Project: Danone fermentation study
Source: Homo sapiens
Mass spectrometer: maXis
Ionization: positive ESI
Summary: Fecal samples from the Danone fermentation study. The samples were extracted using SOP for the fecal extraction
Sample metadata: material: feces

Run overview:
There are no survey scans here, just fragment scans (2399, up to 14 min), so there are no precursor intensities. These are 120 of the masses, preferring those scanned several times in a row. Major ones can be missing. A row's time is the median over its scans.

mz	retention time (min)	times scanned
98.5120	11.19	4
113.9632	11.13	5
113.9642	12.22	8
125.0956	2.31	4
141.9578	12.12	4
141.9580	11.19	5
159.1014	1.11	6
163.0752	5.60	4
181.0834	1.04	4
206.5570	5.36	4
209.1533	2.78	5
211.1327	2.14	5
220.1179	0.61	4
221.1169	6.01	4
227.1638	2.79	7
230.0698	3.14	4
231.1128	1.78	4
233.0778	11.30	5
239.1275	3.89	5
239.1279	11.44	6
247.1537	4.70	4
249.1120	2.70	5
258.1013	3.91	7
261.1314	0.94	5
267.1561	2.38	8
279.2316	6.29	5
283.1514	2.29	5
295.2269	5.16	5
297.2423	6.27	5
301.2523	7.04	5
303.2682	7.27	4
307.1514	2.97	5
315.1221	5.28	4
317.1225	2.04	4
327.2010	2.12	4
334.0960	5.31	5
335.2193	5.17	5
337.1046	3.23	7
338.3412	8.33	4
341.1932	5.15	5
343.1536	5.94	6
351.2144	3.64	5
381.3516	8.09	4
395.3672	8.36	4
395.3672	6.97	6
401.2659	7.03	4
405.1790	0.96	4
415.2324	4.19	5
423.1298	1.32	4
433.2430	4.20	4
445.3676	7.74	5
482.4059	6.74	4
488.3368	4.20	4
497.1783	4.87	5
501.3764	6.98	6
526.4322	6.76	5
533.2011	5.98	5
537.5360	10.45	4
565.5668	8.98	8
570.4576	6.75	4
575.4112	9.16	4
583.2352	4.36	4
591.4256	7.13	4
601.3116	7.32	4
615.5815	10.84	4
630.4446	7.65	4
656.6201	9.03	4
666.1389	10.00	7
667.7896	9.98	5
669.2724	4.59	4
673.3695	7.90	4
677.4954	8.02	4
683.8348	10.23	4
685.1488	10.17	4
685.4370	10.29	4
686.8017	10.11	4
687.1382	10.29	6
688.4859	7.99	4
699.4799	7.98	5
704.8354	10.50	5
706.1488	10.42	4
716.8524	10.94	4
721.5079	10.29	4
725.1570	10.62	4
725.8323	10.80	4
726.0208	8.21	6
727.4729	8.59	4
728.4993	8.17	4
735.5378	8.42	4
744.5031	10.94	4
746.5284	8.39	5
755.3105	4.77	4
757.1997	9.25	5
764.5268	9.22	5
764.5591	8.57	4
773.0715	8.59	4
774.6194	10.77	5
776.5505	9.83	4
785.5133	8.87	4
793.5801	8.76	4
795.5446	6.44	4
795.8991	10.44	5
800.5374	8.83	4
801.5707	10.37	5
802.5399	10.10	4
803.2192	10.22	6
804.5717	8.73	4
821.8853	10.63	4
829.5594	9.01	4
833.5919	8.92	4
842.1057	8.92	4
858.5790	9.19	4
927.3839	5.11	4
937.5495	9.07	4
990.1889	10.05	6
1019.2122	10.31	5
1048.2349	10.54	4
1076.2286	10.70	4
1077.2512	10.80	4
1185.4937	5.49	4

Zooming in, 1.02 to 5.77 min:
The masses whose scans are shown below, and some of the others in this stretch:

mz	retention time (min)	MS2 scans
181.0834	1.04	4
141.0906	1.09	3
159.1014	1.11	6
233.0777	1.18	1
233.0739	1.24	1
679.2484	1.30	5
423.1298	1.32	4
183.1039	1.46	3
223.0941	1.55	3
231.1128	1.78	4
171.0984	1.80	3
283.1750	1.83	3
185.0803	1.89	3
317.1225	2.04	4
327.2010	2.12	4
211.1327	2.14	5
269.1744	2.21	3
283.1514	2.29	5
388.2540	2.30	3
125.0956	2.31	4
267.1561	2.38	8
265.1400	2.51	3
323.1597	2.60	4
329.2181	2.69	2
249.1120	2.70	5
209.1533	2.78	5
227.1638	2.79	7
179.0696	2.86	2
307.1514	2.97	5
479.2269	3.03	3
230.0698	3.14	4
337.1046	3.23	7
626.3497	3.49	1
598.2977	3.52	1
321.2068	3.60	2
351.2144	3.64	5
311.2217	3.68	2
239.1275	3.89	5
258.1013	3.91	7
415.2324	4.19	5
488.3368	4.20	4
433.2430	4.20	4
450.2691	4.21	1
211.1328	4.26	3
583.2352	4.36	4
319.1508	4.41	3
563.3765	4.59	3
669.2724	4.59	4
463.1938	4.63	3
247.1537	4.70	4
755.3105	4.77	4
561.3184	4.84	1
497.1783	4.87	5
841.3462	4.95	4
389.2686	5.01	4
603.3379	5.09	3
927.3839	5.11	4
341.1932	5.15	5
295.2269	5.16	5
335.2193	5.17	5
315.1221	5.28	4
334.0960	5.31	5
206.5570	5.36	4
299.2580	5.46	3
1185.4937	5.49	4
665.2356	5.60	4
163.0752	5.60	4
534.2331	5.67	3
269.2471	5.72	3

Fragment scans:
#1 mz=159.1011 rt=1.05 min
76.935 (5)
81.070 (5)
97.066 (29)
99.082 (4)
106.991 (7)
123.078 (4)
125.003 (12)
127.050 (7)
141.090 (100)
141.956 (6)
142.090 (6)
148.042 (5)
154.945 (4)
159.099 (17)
Composition C8H15O3+; not identified further. This scan alone may not settle the call.

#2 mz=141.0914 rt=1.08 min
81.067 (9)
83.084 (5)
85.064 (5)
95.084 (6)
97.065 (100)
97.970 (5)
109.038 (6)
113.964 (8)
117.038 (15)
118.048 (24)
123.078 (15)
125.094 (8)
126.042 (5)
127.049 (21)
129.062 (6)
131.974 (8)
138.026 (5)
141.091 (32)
Composition C8H13O2+; not identified further. This scan alone may not settle the call.
Peak assignments: m/z 85.064 C5H9O+ (C3H4O lost); m/z 95.084 C7H11+ (CH2O2 lost); m/z 97.065 C6H9O+ (C2H4O lost); m/z 141.091 precursor

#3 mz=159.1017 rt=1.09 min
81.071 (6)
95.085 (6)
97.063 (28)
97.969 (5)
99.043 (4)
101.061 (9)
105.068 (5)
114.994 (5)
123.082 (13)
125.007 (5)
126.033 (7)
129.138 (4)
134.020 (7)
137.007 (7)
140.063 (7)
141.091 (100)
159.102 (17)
C8H15O3+; most likely C8H14O3 as [M+H]+. No structure assigned. This scan alone may not settle the call.
Peak assignments: m/z 95.085 C7H11+ (CH2O2 + H2O lost); m/z 141.091 C8H13O2+ (H2O lost); m/z 159.102 precursor

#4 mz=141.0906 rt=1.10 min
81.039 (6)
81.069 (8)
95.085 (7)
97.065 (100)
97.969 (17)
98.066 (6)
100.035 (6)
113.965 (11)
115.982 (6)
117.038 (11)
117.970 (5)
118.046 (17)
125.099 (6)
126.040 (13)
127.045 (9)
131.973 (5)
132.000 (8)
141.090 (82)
Composition C8H13O2+; not identified further.
Peak assignments: m/z 81.069 C6H9+ (C2H4O2 lost); m/z 95.085 C7H11+ (CH2O2 lost); m/z 97.065 C6H9O+ (C2H4O lost); m/z 141.090 precursor

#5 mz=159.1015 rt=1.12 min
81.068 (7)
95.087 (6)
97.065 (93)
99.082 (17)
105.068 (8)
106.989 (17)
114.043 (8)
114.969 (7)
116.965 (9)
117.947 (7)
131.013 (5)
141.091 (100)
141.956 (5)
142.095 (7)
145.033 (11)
C8H15O3+; most likely C8H14O3 as [M+H]+. No structure assigned. This scan alone may not settle the call.
Peak assignments: m/z 97.065 C6H9O+ (C2H6O2 lost); m/z 141.091 C8H13O2+ (H2O lost)

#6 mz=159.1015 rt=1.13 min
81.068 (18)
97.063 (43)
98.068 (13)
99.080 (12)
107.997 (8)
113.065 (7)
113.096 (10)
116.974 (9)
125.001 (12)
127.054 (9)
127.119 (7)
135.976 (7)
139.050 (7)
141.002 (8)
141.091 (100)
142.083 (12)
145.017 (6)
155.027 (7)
C8H15O3+; most likely C8H14O3 as [M+H]+. No structure assigned. This scan alone may not settle the call.
Peak assignments: m/z 99.080 C6H11O+ (C2H4O2 lost); m/z 113.096 C7H13O+ (CH2O2 lost); m/z 141.091 C8H13O2+ (H2O lost)

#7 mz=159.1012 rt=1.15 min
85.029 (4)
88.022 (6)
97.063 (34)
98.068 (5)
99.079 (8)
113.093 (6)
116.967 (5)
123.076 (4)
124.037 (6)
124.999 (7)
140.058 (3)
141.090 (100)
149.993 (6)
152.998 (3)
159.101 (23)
C8H15O3+; most likely C8H14O3 as [M+H]+. No structure assigned. This scan alone may not settle the call.
Peak assignments: m/z 99.079 C6H11O+ (C2H4O2 lost); m/z 141.090 C8H13O2+ (H2O lost); m/z 159.101 precursor

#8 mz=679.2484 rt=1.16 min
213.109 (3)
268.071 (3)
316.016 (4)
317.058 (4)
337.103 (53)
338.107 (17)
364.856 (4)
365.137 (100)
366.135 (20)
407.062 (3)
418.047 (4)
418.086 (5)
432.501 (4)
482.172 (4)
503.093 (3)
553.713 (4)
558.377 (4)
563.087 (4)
Best ion formula, uncertain: C35H35N8O5S+. This scan alone may not settle the call.
Possible structures for C35H34N8O5S [M+H]+ (probability): [C-]#[N+]C(=Cc1cc2c(s1)-c1ccc(N(C)CCOC(=O)NCc3ccc(COc4nc(N)nc5nc[nH]c45)cc3)cc1C2(C)C)C(=O)OC (9%); COC(=O)C(C#N)=Cc1cc2c(s1)-c1ccc(N(C)CCOC(=O)NCc3ccc(COc4nc(N)nc5nc[nH]c45)cc3)cc1C2(C)C (4%); something else (87%)

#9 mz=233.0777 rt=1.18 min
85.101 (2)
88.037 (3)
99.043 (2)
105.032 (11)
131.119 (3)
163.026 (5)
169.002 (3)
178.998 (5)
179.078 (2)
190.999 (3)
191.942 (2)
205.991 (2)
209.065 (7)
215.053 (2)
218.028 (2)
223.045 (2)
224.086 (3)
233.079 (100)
Best ion formula, uncertain: C11H14NaO4+. This scan alone may not settle the call.

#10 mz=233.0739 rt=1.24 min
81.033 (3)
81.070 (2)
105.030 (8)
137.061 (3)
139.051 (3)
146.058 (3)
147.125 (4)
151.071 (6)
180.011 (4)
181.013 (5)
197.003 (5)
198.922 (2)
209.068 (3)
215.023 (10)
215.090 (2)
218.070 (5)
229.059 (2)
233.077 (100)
Fragments with one fitting formula: 81.070 C6H9+.

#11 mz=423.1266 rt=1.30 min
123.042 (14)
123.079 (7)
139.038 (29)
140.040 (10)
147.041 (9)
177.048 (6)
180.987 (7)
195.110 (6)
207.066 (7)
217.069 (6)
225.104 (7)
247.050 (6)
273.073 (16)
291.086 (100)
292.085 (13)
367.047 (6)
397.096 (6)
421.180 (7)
[M+H]+ of C20H22O10; a weak lead is Oc1ccc(C2Oc3cc(OC4OCC(O)C(O)C4O)cc(O)c3CC2O)cc1O or something close to it.
Peak assignments: m/z 291.086 C15H15O6+
Possible structures for C20H22O10 [M+H]+ (probability): Oc1ccc(C2Oc3cc(OC4OCC(O)C(O)C4O)cc(O)c3CC2O)cc1O (14%); OCC1OC(Oc2cc(O)c3c(c2)OC(c2ccc(O)c(O)c2)C(O)C3)C(O)C1O (6%); Oc1cc(O)c2c(c1)OC(c1ccc(O)c(O)c1)C(OC1OCC(O)C(O)C1O)C2 (4%); OCC1OC(OC2Cc3c(O)cc(O)cc3OC2c2ccc(O)c(O)c2)C(O)C1O (3%); something else (73%)

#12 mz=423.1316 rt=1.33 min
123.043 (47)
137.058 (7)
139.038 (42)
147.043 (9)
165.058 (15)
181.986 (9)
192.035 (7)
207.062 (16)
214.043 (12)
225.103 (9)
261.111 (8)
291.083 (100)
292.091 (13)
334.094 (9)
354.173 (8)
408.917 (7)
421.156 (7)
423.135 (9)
Best ion formula, uncertain: C16H24N4NaO6S+.
Peak assignments: m/z 123.043 C5H5N3O+•; m/z 137.058 C6H10NaO2+; m/z 147.043 C9H7O2+; m/z 165.058 C6H13O3S+; m/z 292.091 C11H15N3NaO5+; m/z 423.135 precursor

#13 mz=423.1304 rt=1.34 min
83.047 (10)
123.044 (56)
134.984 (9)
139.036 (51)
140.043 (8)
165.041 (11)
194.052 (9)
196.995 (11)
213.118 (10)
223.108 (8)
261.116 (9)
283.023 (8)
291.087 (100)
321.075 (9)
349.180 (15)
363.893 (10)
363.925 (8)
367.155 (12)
Best ion formula, uncertain: C20H23O10+.
Peak assignments: m/z 123.044 C7H7O2+; m/z 291.087 C15H15O6+; m/z 321.075 C19H13O5+
Possible structures for C20H22O10 [M+H]+ (probability): Oc1ccc(C2Oc3cc(OC4OCC(O)C(O)C4O)cc(O)c3CC2O)cc1O (20%); OCC1OC(Oc2cc(O)c3c(c2)OC(c2ccc(O)c(O)c2)C(O)C3)C(O)C1O (5%); something else (75%)

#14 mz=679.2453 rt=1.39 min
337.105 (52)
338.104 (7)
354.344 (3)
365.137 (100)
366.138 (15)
C35H35N8O5S+; most likely C35H34N8O5S as [M+H]+. No structure assigned. This scan alone may not settle the call.
Possible structures for C35H34N8O5S [M+H]+ (probability): [C-]#[N+]C(=Cc1cc2c(s1)-c1ccc(N(C)CCOC(=O)NCc3ccc(COc4nc(N)nc5nc[nH]c45)cc3)cc1C2(C)C)C(=O)OC (22%); COC(=O)C(C#N)=Cc1cc2c(s1)-c1ccc(N(C)CCOC(=O)NCc3ccc(COc4nc(N)nc5nc[nH]c45)cc3)cc1C2(C)C (8%); something else (70%)

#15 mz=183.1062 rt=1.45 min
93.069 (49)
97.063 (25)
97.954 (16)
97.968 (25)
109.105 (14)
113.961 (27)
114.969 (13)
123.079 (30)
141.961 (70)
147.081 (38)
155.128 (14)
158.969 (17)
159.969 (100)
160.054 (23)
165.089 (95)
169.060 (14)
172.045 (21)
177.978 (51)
Reads as inorganic or metal-containing ion. This scan alone may not settle the call.

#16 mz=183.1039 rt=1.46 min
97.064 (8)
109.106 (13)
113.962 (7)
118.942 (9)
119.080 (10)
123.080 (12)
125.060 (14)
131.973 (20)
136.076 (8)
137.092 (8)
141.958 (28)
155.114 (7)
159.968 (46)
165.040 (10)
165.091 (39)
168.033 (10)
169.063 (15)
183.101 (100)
Reads as inorganic or metal-containing ion. This scan alone may not settle the call.

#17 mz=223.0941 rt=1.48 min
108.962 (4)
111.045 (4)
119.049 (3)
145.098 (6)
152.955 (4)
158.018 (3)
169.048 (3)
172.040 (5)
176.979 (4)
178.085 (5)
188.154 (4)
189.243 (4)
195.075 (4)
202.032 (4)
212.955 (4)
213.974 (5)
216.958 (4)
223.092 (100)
Best ion formula, uncertain: C10H16NaO4+.

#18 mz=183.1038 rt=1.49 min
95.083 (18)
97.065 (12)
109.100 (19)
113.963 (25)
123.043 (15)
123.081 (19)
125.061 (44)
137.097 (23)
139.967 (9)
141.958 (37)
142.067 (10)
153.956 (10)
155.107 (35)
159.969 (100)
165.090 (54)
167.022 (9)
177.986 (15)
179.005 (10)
Neutral losses: CH2O2 to 137.097, C2H4O2 to 123.081. Fragments with one fitting formula: 97.065 C6H9O+.

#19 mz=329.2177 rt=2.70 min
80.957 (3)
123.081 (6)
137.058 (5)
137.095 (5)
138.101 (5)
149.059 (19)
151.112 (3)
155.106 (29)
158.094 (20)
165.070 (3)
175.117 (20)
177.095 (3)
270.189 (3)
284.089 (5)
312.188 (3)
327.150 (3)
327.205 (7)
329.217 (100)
Composition C15H29N4O4+; not identified further. Class: Carboxylic acids and derivatives.
Peak assignments: m/z 123.081 C8H11O+; m/z 137.058 C6H7N3O+•; m/z 137.095 C9H13O+; m/z 149.059 C9H9O2+; m/z 151.112 C10H15O+; m/z 155.106 C9H15O2+; m/z 165.070 C13H9+; m/z 329.217 precursor

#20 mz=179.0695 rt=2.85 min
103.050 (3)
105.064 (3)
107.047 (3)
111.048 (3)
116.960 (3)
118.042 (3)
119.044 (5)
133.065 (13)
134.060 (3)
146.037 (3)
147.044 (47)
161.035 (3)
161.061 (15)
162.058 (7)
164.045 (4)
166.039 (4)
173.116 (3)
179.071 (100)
C10H11O3+; most likely C10H10O3 as [M+H]+. No structure assigned.
Peak assignments: m/z 133.065 C9H9O+ (CH2O2 lost); m/z 147.044 C9H7O2+ (CH4O lost); m/z 179.071 precursor
Possible structures for C10H10O3 [M+H]+ (probability): Coniferyl aldehyde, COc1cc(C=CC=O)ccc1O (13%); 3-(3-hydroxy-4-methoxyphenyl)prop-2-enal, COc1ccc(C=CC=O)cc1O (7%); Methyl 4-hydroxycinnamate, COC(=O)C=Cc1ccc(O)cc1 (4%); something else (76%)

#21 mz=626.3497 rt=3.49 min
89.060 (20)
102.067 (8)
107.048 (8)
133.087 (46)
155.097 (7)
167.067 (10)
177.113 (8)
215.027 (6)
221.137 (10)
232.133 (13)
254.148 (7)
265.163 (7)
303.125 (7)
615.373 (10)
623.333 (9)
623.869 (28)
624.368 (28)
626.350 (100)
Composition C30H53NNaO11+; not identified further. This ion alone may not settle the call.
Peak assignments: m/z 89.060 C4H9O2+; m/z 107.048 C7H7O+; m/z 133.087 C9H11N+•; m/z 167.067 C7H12NaO3+; m/z 221.137 C10H21O5+; m/z 232.133 C14H18NO2+; m/z 265.163 C12H25O6+; m/z 303.125 C20H17NO2+•; m/z 626.350 precursor

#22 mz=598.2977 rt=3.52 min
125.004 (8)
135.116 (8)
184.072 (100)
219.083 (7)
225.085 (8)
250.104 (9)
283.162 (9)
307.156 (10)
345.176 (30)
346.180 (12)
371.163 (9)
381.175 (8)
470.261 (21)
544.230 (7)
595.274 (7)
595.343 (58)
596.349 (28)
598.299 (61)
Fragments with one fitting formula: 135.116 C10H15+.

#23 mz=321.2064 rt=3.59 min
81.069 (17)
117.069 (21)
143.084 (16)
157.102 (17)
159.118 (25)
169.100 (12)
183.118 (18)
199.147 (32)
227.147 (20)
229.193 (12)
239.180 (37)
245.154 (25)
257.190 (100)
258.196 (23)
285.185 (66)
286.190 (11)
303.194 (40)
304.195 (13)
C19H29O4+; most likely C19H28O4 as [M+H]+. No structure assigned.
Peak assignments: m/z 81.069 C6H9+; m/z 117.069 C9H9+; m/z 143.084 C11H11+; m/z 157.102 C12H13+; m/z 159.118 C12H15+; m/z 169.100 C13H13+; m/z 199.147 C15H19+; m/z 239.180 C18H23+; m/z 245.154 C16H21O2+ (C3H8O2 lost); m/z 257.190 C18H25O+ (CH2O2 + H2O lost); m/z 258.196 C18H26O+•; m/z 285.185 C19H25O2+ (2 H2O lost); m/z 303.194 C19H27O3+ (H2O lost)

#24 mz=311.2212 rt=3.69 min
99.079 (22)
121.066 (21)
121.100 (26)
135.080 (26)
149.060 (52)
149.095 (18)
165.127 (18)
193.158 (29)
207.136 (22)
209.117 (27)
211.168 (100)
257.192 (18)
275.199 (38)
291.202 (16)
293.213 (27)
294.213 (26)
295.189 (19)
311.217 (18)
Composition C18H31O4+; not identified further.
Peak assignments: m/z 99.079 C6H11O+; m/z 121.100 C9H13+; m/z 135.080 C9H11O+; m/z 149.060 C9H9O2+; m/z 149.095 C10H13O+; m/z 165.127 C11H17O+; m/z 193.158 C13H21O+; m/z 209.117 C12H17O3+; m/z 211.168 C13H23O2+; m/z 275.199 C18H27O2+ (2 H2O lost); m/z 295.189 C17H27O4+ (CH4 lost)

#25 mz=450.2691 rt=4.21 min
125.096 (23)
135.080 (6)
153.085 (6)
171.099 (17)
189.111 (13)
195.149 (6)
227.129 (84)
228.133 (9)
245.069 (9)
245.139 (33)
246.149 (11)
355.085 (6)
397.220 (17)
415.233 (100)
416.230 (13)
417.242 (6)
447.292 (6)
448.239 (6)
Composition C21H40NO9+; not identified further.
Peak assignments: m/z 125.096 C8H13O+; m/z 135.080 C9H11O+; m/z 227.129 C15H17NO+•; m/z 245.139 C12H21O5+; m/z 246.149 C15H20NO2+; m/z 397.220 C21H33O7+ (2 H2O + NH3 lost); m/z 415.233 C21H35O8+ (H2O + NH3 lost)

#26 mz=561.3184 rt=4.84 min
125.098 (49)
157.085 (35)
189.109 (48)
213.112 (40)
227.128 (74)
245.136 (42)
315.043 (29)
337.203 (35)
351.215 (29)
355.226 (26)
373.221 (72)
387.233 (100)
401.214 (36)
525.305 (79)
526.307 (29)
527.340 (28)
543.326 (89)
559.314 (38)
Best ion formula, uncertain: C33H46NaO6+. This ion alone may not settle the call.

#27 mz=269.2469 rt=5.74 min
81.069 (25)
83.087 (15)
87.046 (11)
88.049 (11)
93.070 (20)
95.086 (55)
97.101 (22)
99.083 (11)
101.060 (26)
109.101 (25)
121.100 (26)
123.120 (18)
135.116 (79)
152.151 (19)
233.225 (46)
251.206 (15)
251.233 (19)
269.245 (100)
Neutral losses: 2 H2O to 233.225. Tentative formulas, best first: C17H33O2+, score 0.90. Assuming C17H33O2+: assigned product ions: 233.225 C17H29+, 135.116 C10H15+, 121.100 C9H13+, 109.101 C8H13+, 101.060 C5H9O2+, 97.101 C7H13+, 95.086 C7H11+, 93.070 C7H9+.

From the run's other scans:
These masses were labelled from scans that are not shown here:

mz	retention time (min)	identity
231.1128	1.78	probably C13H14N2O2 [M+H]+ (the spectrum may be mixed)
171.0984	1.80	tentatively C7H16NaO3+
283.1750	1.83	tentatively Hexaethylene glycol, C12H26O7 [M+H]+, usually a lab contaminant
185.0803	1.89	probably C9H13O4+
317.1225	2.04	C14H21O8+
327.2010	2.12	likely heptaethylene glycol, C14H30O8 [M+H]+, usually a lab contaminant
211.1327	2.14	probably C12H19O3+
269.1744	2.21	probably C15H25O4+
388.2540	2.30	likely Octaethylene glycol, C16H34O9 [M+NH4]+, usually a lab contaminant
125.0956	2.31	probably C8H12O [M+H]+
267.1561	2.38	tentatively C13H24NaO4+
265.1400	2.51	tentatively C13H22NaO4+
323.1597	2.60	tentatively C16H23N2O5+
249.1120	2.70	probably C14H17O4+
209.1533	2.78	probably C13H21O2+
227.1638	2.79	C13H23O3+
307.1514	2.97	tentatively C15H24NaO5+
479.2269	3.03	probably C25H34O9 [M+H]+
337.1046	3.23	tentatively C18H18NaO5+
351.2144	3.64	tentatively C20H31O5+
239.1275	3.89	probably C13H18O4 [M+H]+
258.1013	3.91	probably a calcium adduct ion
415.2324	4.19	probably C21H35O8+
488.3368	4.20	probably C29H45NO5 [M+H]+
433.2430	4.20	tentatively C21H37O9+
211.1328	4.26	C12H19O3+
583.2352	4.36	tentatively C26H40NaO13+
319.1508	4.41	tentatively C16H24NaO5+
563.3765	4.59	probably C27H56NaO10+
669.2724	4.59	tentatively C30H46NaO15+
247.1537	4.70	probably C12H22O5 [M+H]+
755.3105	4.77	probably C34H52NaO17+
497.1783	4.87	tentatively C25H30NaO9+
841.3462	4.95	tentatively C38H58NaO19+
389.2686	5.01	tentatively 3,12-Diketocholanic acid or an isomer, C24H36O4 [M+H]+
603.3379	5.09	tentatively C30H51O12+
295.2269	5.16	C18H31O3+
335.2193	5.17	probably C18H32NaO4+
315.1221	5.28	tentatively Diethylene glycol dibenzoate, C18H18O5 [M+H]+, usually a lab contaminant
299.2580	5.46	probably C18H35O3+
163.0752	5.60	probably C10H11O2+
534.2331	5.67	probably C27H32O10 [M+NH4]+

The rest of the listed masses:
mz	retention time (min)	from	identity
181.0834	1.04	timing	probably [M+Na]+ of the molecule that gives 159.1014 (C8H14O3)
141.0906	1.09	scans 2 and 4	probably C8H13O2+
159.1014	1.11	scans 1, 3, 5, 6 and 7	probably C8H14O3 [M+H]+
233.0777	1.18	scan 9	tentatively C11H14NaO4+
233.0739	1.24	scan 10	not assigned
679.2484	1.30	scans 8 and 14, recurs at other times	probably C35H34N8O5S [M+H]+ (perhaps background, or a peak's tail)
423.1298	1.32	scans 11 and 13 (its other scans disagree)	tentatively Oc1ccc(C2Oc3cc(OC4OCC(O)C(O)C4O)cc(O)c3CC2O)cc1O or an isomer, C20H22O10 [M+H]+
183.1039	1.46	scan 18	not assigned
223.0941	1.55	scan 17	tentatively C10H16NaO4+
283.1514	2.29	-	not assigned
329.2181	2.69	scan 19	C15H29N4O4+
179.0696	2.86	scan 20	probably C10H10O3 [M+H]+
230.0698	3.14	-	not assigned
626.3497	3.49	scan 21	probably C30H53NNaO11+, in a PEG-type series, so probably a contaminant
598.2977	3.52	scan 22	not assigned
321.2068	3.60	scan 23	probably C19H28O4 [M+H]+
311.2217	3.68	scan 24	C18H31O4+
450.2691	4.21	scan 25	C21H40NO9+
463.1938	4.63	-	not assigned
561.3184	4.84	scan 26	tentatively C33H46NaO6+
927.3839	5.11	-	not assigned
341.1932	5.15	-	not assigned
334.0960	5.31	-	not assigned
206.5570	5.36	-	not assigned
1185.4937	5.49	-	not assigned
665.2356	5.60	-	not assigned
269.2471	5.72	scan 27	not assigned

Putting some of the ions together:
- At 1.11 min, 2 masses probably come from one molecule, C8H14O3: 159.1014 [M+H]+ and 181.0834 [M+Na]+.